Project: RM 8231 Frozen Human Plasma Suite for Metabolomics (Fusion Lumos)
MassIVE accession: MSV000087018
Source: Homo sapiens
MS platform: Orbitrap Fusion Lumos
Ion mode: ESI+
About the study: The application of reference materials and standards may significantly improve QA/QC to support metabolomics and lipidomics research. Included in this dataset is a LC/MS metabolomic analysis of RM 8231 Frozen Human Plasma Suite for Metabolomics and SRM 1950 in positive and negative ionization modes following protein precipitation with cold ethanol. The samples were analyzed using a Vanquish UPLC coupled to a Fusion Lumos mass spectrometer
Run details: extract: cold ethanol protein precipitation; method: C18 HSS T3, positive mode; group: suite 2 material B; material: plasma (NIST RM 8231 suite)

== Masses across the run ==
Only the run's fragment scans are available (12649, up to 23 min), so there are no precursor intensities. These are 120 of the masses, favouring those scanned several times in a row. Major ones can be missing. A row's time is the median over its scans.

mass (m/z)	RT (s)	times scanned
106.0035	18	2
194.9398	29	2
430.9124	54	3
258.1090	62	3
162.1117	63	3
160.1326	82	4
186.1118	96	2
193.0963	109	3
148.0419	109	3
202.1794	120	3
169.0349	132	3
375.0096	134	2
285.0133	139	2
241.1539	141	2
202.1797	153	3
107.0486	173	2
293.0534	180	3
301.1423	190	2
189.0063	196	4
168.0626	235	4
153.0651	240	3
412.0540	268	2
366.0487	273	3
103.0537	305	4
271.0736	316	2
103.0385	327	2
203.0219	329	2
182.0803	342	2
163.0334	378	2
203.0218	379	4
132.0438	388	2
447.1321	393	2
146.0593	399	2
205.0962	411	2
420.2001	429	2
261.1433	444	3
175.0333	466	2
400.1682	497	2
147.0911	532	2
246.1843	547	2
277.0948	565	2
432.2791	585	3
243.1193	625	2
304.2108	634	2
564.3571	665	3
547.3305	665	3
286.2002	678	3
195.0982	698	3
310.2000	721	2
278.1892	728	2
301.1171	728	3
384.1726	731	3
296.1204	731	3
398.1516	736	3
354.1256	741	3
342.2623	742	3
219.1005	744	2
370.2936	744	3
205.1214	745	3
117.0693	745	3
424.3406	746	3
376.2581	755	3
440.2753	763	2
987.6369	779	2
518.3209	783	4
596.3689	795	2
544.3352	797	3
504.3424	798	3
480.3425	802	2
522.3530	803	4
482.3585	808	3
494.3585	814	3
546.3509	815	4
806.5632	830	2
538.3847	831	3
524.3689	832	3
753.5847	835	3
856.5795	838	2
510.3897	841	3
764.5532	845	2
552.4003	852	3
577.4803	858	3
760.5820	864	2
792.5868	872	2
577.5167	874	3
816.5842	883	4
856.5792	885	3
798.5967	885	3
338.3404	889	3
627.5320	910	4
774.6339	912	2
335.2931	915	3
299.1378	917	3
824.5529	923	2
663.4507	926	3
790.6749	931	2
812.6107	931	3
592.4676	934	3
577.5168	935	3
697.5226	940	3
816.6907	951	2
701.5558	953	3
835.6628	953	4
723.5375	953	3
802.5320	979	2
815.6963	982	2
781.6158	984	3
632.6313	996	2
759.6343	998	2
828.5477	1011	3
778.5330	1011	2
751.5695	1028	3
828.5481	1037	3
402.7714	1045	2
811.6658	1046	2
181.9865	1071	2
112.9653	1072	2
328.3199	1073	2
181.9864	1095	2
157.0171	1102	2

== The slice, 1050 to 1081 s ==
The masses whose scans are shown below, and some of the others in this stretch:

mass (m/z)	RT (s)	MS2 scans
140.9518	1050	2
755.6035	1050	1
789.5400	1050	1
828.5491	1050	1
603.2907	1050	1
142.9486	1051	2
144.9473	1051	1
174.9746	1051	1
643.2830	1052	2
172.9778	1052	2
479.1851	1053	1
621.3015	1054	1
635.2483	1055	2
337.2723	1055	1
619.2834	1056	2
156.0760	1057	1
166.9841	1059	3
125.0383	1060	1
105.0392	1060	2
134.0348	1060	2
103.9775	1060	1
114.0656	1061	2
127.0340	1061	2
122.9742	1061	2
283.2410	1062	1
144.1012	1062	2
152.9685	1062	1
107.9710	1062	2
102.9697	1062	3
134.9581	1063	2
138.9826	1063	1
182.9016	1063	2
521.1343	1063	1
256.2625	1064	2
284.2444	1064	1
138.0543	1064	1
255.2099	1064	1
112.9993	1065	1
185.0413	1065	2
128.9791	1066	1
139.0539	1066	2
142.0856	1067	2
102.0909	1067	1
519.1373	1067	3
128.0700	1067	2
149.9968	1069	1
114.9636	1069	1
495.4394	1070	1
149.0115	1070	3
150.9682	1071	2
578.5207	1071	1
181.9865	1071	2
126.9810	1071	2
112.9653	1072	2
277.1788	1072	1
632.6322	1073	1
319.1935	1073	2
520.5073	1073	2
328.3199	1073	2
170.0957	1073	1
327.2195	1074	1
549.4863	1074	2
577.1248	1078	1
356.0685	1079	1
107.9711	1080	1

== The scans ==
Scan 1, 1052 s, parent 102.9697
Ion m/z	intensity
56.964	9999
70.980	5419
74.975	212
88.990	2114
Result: Likely inorganic or metal-containing ion. (p = 0.80)

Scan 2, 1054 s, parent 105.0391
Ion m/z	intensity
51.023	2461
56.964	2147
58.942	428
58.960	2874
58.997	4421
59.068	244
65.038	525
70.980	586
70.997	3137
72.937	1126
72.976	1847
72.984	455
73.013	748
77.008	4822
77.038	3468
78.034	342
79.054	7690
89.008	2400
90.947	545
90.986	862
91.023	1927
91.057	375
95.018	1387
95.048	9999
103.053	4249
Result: Neutral losses: C2H4 to 77.008, C2H6O to 58.997. No formula scored well. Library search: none.

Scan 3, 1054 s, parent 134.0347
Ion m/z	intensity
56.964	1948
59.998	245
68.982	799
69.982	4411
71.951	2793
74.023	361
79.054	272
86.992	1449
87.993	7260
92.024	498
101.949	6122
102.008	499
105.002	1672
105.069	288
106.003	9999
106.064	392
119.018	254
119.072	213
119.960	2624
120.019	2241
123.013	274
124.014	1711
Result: Neutral losses: C2H4 to 106.003, C2H6O to 87.993. No formula scored well. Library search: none.

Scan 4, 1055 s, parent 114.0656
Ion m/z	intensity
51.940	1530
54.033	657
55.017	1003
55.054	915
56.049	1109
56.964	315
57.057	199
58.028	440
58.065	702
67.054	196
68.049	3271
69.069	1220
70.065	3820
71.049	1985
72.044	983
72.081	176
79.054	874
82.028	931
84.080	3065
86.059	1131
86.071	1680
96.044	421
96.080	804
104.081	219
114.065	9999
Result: Likely formula C4H7N3O ([M+H]+, ion C4H8N3O+).

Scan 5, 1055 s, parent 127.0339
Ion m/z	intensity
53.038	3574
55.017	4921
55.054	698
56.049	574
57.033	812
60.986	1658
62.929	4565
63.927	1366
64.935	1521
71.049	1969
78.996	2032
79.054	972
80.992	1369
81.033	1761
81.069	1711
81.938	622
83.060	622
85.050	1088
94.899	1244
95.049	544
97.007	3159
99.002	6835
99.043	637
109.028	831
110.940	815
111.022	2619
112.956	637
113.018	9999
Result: Neutral losses: C2H4 to 99.002, C2H6O to 80.992. By mass alone: 53.038 C4H5+. No formula scored well. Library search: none.

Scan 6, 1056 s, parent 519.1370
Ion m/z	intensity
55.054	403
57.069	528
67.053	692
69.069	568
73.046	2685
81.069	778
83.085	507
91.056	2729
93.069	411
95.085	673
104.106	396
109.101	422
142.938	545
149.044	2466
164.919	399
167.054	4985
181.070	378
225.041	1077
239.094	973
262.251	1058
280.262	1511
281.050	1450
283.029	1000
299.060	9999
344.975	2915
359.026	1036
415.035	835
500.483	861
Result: By mass alone: 149.044 C5H9O5+, 95.085 C7H11+, 83.085 C6H11+, 81.069 C6H9+, 69.069 C5H9+, 67.053 C5H7+, 57.069 C4H9+. No formula scored well. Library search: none.

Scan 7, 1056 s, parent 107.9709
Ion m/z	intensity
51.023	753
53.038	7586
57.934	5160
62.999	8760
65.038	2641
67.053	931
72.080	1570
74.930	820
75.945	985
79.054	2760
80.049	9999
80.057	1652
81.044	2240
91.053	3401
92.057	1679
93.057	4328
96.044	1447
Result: No formula scored well. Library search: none.

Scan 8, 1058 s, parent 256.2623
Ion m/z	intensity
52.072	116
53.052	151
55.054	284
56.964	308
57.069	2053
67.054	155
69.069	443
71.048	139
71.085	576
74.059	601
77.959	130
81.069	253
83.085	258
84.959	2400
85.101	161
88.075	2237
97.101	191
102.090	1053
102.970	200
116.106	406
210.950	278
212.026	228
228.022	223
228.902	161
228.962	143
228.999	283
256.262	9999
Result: Composition C16H34NO+; not identified further. (p = 1.00).
Fragment ions: 55.054 C4H7+ | 57.069 C4H9+ (C12H25NO lost) | 67.054 C5H7+ | 69.069 C5H9+ (C11H25NO lost) | 71.048 C4H7O+ (C12H27N lost) | 71.085 C5H11+ (C11H23NO lost) | 74.059 C3H8NO+ (C13H26 lost) | 81.069 C6H9+ | 83.085 C6H11+ (C10H23NO lost) | 85.101 C6H13+ (C10H21NO lost) | 88.075 C4H10NO+ (C12H24 lost) | 97.101 C7H13+ (C9H21NO lost) | 102.090 C5H12NO+ (C11H22 lost) | 116.106 C6H14NO+ (C10H20 lost) | 256.262 precursor

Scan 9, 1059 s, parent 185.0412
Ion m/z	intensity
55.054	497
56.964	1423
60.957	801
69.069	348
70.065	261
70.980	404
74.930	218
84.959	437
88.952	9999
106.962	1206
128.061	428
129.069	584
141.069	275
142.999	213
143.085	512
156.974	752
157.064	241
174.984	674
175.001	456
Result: Best ion formula, uncertain: C6H10NaO5+. This spectrum alone may not be enough to confirm it. Some main peaks are unassigned, so the spectrum may be mixed.

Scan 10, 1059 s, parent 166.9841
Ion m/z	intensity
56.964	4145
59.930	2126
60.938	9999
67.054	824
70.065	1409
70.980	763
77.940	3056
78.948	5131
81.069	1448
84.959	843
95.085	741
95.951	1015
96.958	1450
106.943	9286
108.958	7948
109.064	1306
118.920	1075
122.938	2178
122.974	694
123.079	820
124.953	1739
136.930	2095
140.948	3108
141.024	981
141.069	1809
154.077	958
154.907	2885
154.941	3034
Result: Likely inorganic or metal-containing ion. (p = 0.80)

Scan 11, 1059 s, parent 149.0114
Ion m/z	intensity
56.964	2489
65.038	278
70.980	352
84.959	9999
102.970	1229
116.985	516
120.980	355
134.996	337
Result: Probably not a sample metabolite as such: calcium adduct ion, CaC3H9O4+. (p = 0.96)

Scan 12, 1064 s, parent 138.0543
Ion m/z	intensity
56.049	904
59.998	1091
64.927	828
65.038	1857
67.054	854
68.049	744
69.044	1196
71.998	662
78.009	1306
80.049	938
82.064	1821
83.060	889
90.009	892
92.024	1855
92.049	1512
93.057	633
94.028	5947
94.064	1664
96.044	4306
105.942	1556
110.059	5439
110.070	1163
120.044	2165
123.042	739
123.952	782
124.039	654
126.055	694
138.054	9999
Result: Composition C7H8NO2+; not identified further. (p = 0.99).
Fragment ions: 56.049 C3H6N+ (C4H2O2 lost) | 65.038 C5H5+ (C2H3NO2 lost) | 67.054 C5H7+ (C2HNO2 lost) | 68.049 C4H6N+ (C3H2O2 lost) | 80.049 C5H6N+ (C2H2O2 lost) | 82.064 C5H8N+ (C2O2 lost) | 92.024 C6H4O+• | 92.049 C6H6N+ (CH2O2 lost) | 93.057 C6H7N+• | 94.028 C5H4NO+ (C2H4O lost) | 94.064 C6H8N+ (CO2 lost) | 96.044 C5H6NO+ (C2H2O lost) | 110.059 C6H8NO+ (CO lost) | 120.044 C7H6NO+ (H2O lost) | 124.039 C6H6NO2+ (CH2 lost) | 138.054 precursor

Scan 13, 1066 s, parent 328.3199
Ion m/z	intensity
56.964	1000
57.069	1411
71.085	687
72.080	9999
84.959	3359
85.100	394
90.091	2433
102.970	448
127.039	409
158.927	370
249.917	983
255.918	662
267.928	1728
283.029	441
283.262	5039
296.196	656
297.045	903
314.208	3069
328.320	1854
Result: Best ion formula, uncertain: C20H42NO2+. This spectrum alone may not be enough to confirm it. (p = 0.78).
Structure candidates for C20H41NO2 [M+H]+, most likely first: 1-(dimethylamino)ethyl hexadecanoate, CCCCCCCCCCCCCCCC(=O)OC(C)N(C)C (0.13) | 2-(dimethylamino)ethyl hexadecanoate, CCCCCCCCCCCCCCCC(=O)OCCN(C)C (0.10) | other (0.77)
Fragment ions: 57.069 C4H9+ | 71.085 C5H11+ | 72.080 C4H10N+ | 90.091 C4H12NO+ | 283.262 C18H35O2+ (C2H7N lost) | 328.320 precursor

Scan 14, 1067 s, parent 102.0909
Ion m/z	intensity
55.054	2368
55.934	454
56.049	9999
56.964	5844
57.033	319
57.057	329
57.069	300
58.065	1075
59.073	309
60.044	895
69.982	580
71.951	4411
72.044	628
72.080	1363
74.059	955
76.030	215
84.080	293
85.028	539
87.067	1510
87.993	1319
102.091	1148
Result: Composition C5H12NO+; not identified further. May be an in-source fragment. (p = 1.00).
Fragment ions: 55.054 C4H7+ (CH5NO lost) | 56.049 C3H6N+ (C2H6O lost) | 58.065 C3H8N+ (C2H4O lost) | 60.044 C2H6NO+ (C3H6 lost) | 72.044 C3H6NO+ (C2H6 lost) | 72.080 C4H10N+ (CH2O lost) | 74.059 C3H8NO+ (C2H4 lost) | 102.091 precursor

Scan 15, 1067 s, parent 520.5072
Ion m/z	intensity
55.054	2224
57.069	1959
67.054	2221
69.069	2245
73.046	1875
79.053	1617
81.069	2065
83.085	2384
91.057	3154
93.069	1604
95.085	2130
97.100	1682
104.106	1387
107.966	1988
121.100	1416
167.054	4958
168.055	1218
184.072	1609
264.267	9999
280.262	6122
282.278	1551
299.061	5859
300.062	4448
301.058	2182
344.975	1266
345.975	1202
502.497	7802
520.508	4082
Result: ceramide; Cer 18:1;O2/16:0; C34H67NO3; [M+H-H2O]+. Double-bond positions are not determined.
Fragment ions: 55.054 C4H7+ | 57.069 C4H9+ | 67.054 C5H7+ | 69.069 C5H9+ | 79.053 C6H7+ | 81.069 C6H9+ | 83.085 C6H11+ | 93.069 C7H9+ | 95.085 C7H11+ | 97.100 C7H13+ | 121.100 C9H13+ | 264.267 C18H34N+ | 282.278 C18H36NO+ | 520.508 precursor

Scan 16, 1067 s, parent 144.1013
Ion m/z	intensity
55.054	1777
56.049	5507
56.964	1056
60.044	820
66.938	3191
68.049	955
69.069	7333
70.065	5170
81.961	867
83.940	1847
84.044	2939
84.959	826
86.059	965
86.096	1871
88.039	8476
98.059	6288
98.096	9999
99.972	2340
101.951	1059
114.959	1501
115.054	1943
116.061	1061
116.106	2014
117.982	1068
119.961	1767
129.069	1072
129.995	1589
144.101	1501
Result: Composition C7H14NO2+; not identified further. (p = 0.99).
Fragment ions: 55.054 C4H7+ (C3H7NO2 lost) | 56.049 C3H6N+ (C4H8O2 lost) | 60.044 C2H6NO+ (C5H8O lost) | 68.049 C4H6N+ (C3H8O2 lost) | 69.069 C5H9+ (C2H5NO2 lost) | 70.065 C4H8N+ (C3H6O2 lost) | 84.044 C4H6NO+ (C3H8O lost) | 86.059 C4H8NO+ (C3H6O lost) | 86.096 C5H12N+ (C2H2O2 lost) | 88.039 C3H6NO2+ (C4H8 lost) | 98.059 C5H8NO+ (C2H6O lost) | 98.096 C6H12N+ (CH2O2 lost) | 116.106 C6H14NO+ (CO lost) | 144.101 precursor

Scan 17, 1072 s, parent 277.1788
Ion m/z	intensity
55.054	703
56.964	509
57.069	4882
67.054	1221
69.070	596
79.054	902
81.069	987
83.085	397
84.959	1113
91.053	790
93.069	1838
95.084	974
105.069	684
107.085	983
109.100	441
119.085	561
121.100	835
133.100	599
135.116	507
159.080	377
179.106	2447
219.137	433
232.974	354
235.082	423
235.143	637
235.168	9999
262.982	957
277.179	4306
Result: Composition C17H25O3+; not identified further. (p = 1.00).
Fragment ions: 55.054 C4H7+ | 57.069 C4H9+ | 67.054 C5H7+ | 69.070 C5H9+ | 79.054 C6H7+ (C11H18O3 lost) | 81.069 C6H9+ (C11H16O3 lost) | 91.053 C7H7+ (C10H18O3 lost) | 93.069 C7H9+ (C10H16O3 lost) | 95.084 C7H11+ (C10H14O3 lost) | 105.069 C8H9+ (C9H16O3 lost) | 107.085 C8H11+ (C9H14O3 lost) | 109.100 C8H13+ (C9H12O3 lost) | 119.085 C9H11+ (C8H14O3 lost) | 121.100 C9H13+ (C8H12O3 lost) | 133.100 C10H13+ (C7H12O3 lost) | 135.116 C10H15+ (C7H10O3 lost) | 179.106 C11H15O2+ (C6H10O lost) | 235.168 C15H23O2+ (C2H2O lost) | 277.179 precursor

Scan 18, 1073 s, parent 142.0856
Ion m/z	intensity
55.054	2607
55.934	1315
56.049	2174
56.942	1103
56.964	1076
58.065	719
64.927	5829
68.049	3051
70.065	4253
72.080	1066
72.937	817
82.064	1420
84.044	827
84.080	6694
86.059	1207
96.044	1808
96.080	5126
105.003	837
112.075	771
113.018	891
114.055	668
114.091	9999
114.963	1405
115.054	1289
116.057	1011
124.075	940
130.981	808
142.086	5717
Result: Composition C7H12NO2+; not identified further. (p = 0.99).
Fragment ions: 55.054 C4H7+ (C3H5NO2 lost) | 56.049 C3H6N+ (C4H6O2 lost) | 58.065 C3H8N+ (C4H4O2 lost) | 68.049 C4H6N+ (C3H6O2 lost) | 70.065 C4H8N+ (C3H4O2 lost) | 72.080 C4H10N+ (C3H2O2 lost) | 82.064 C5H8N+ (C2H4O2 lost) | 84.044 C4H6NO+ (C3H6O lost) | 84.080 C5H10N+ (C2H2O2 lost) | 86.059 C4H8NO+ (C3H4O lost) | 96.044 C5H6NO+ (C2H6O lost) | 96.080 C6H10N+ (CH2O2 lost) | 112.075 C6H10NO+ (CH2O lost) | 114.055 C5H8NO2+ (C2H4 lost) | 114.091 C6H12NO+ (CO lost) | 124.075 C7H10NO+ (H2O lost) | 142.086 precursor

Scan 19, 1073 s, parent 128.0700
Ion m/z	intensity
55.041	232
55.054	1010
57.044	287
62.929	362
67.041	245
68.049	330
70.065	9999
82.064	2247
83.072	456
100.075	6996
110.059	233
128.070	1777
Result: Composition C6H10NO2+; not identified further. (p = 0.99).
Fragment ions: 55.054 C4H7+ (C2H3NO2 lost) | 70.065 C4H8N+ (C2H2O2 lost) | 82.064 C5H8N+ (CH2O2 lost) | 100.075 C5H10NO+ (CO lost) | 128.070 precursor

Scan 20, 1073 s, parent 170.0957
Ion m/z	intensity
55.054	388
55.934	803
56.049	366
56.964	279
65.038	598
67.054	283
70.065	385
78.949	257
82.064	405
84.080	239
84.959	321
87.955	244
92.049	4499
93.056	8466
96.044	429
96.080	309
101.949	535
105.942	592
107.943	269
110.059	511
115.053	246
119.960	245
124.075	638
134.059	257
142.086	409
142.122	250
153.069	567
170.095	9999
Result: Composition C12H12N+; not identified further. (p = 1.00). Likely class: Benzene and substituted derivatives.
Fragment ions: 55.054 C4H7+ (C8H5N lost) | 56.049 C3H6N+ (C9H6 lost) | 65.038 C5H5+ (C7H7N lost) | 70.065 C4H8N+ (C8H4 lost) | 82.064 C5H8N+ (C7H4 lost) | 92.049 C6H6N+ (C6H6 lost) | 93.056 C6H7N+• | 153.069 C12H9+ (NH3 lost) | 170.095 precursor

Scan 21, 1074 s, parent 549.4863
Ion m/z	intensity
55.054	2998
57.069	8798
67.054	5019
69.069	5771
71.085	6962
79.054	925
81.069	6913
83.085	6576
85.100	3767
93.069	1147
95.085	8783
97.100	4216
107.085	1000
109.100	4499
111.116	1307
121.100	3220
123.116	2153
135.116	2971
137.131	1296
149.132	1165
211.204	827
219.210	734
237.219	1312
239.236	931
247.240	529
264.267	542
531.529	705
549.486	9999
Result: Likely formula C35H66O5 ([M+H-H2O]+, ion C35H65O4+). (p = 0.97).
Fragment ions: 55.054 C4H7+ | 57.069 C4H9+ | 67.054 C5H7+ | 69.069 C5H9+ | 71.085 C5H11+ | 79.054 C6H7+ | 81.069 C6H9+ | 83.085 C6H11+ | 85.100 C6H13+ | 93.069 C7H9+ | 95.085 C7H11+ | 97.100 C7H13+ | 107.085 C8H11+ | 109.100 C8H13+ | 111.116 C8H15+ | 121.100 C9H13+ | 123.116 C9H15+ | 135.116 C10H15+ | 137.131 C10H17+ | 149.132 C11H17+ | 211.204 C14H27O+ | 219.210 C16H27+ | 237.219 C16H29O+ | 247.240 C18H31+ | 549.486 precursor

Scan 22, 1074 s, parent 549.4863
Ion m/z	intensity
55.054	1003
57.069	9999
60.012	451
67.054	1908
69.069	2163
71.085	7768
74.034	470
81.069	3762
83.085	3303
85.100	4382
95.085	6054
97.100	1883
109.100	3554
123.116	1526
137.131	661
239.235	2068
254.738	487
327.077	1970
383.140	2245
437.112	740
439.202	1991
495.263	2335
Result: Composition C35H65O4+; not identified further. (p = 0.97).
Fragment ions: 55.054 C4H7+ | 57.069 C4H9+ | 67.054 C5H7+ | 69.069 C5H9+ | 71.085 C5H11+ | 81.069 C6H9+ | 83.085 C6H11+ | 85.100 C6H13+ | 95.085 C7H11+ | 97.100 C7H13+ | 109.100 C8H13+ | 123.116 C9H15+ | 137.131 C10H17+ | 239.235 C16H31O+

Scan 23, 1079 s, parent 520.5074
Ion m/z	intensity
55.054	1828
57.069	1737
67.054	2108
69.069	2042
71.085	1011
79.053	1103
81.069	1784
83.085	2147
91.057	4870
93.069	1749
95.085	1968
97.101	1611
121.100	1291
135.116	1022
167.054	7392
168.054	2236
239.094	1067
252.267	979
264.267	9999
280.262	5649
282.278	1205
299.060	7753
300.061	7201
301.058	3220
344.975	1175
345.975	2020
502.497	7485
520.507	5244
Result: Cer 18:1;O2/16:0, C34H67NO3, [M+H-H2O]+; ceramide by its class-specific fragments.
Fragment ions: 55.054 C4H7+ | 57.069 C4H9+ | 67.054 C5H7+ | 69.069 C5H9+ | 71.085 C5H11+ | 79.053 C6H7+ | 81.069 C6H9+ | 83.085 C6H11+ | 93.069 C7H9+ | 95.085 C7H11+ | 97.101 C7H13+ | 121.100 C9H13+ | 135.116 C10H15+ | 252.267 C17H34N+ | 264.267 C18H34N+ | 280.262 C18H34NO+ | 520.507 precursor

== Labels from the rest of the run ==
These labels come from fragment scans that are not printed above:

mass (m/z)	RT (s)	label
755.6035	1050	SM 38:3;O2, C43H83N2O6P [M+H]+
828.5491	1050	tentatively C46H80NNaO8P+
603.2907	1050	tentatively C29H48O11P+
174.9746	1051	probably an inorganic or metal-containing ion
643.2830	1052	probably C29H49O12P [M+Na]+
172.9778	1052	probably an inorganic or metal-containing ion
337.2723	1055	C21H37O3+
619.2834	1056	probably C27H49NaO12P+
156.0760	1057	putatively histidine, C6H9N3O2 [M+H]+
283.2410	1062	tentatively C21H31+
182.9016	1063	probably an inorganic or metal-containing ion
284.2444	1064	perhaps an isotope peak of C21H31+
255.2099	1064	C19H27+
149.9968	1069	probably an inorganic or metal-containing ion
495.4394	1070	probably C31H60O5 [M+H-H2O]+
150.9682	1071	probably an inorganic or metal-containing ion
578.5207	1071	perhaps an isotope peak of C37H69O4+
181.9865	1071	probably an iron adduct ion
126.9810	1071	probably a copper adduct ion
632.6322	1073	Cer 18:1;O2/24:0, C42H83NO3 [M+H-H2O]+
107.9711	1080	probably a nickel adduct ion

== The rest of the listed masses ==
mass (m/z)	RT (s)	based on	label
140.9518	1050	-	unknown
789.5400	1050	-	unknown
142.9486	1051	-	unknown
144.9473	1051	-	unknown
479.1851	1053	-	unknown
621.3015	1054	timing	probably [M+H]+ of the molecule that gives 643.2830 (C29H49O12P)
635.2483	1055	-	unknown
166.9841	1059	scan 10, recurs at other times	probably an inorganic or metal-containing ion (perhaps background, or a peak's tail)
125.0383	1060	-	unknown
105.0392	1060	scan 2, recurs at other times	unknown (perhaps background, or a peak's tail)
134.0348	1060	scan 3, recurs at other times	unknown (perhaps background, or a peak's tail)
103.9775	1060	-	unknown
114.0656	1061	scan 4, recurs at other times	probably C4H7N3O [M+H]+ (perhaps background, or a peak's tail)
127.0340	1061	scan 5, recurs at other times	unknown (perhaps background, or a peak's tail)
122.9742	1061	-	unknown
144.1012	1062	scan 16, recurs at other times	C7H14NO2+ (perhaps background, or a peak's tail)
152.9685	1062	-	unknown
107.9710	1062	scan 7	unknown
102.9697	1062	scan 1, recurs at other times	probably an inorganic or metal-containing ion (perhaps background, or a peak's tail)
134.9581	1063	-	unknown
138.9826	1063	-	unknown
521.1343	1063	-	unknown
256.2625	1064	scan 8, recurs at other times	C16H34NO+ (perhaps background, or a peak's tail)
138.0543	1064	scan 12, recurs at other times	C7H8NO2+ (perhaps background, or a peak's tail)
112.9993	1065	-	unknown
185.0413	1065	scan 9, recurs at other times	tentatively C6H10NaO5+ (the spectrum may be mixed) (perhaps background, or a peak's tail)
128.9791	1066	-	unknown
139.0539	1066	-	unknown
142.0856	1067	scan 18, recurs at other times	C7H12NO2+ (perhaps background, or a peak's tail)
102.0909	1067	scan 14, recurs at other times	C5H12NO+ (perhaps background, or a peak's tail)
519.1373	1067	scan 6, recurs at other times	unknown (perhaps background, or a peak's tail)
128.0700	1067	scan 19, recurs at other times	C6H10NO2+ (perhaps background, or a peak's tail)
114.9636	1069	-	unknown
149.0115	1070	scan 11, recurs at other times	probably a calcium adduct ion (perhaps background, or a peak's tail)
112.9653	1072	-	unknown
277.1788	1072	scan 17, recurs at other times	C17H25O3+ (perhaps background, or a peak's tail)
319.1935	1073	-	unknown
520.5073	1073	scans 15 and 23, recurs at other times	Cer 18:1;O2/16:0, C34H67NO3 [M+H-H2O]+ (perhaps background, or a peak's tail)
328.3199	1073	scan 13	tentatively C20H42NO2+
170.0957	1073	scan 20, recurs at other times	C12H12N+ (perhaps background, or a peak's tail)
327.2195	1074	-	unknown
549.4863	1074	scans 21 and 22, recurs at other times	probably C35H66O5 [M+H-H2O]+ (perhaps background, or a peak's tail)
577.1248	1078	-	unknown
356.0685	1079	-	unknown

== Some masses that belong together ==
- At 1052 s, 2 masses probably come from one molecule, C29H49O12P: 643.2830 [M+Na]+ and 621.3015 [M+H]+.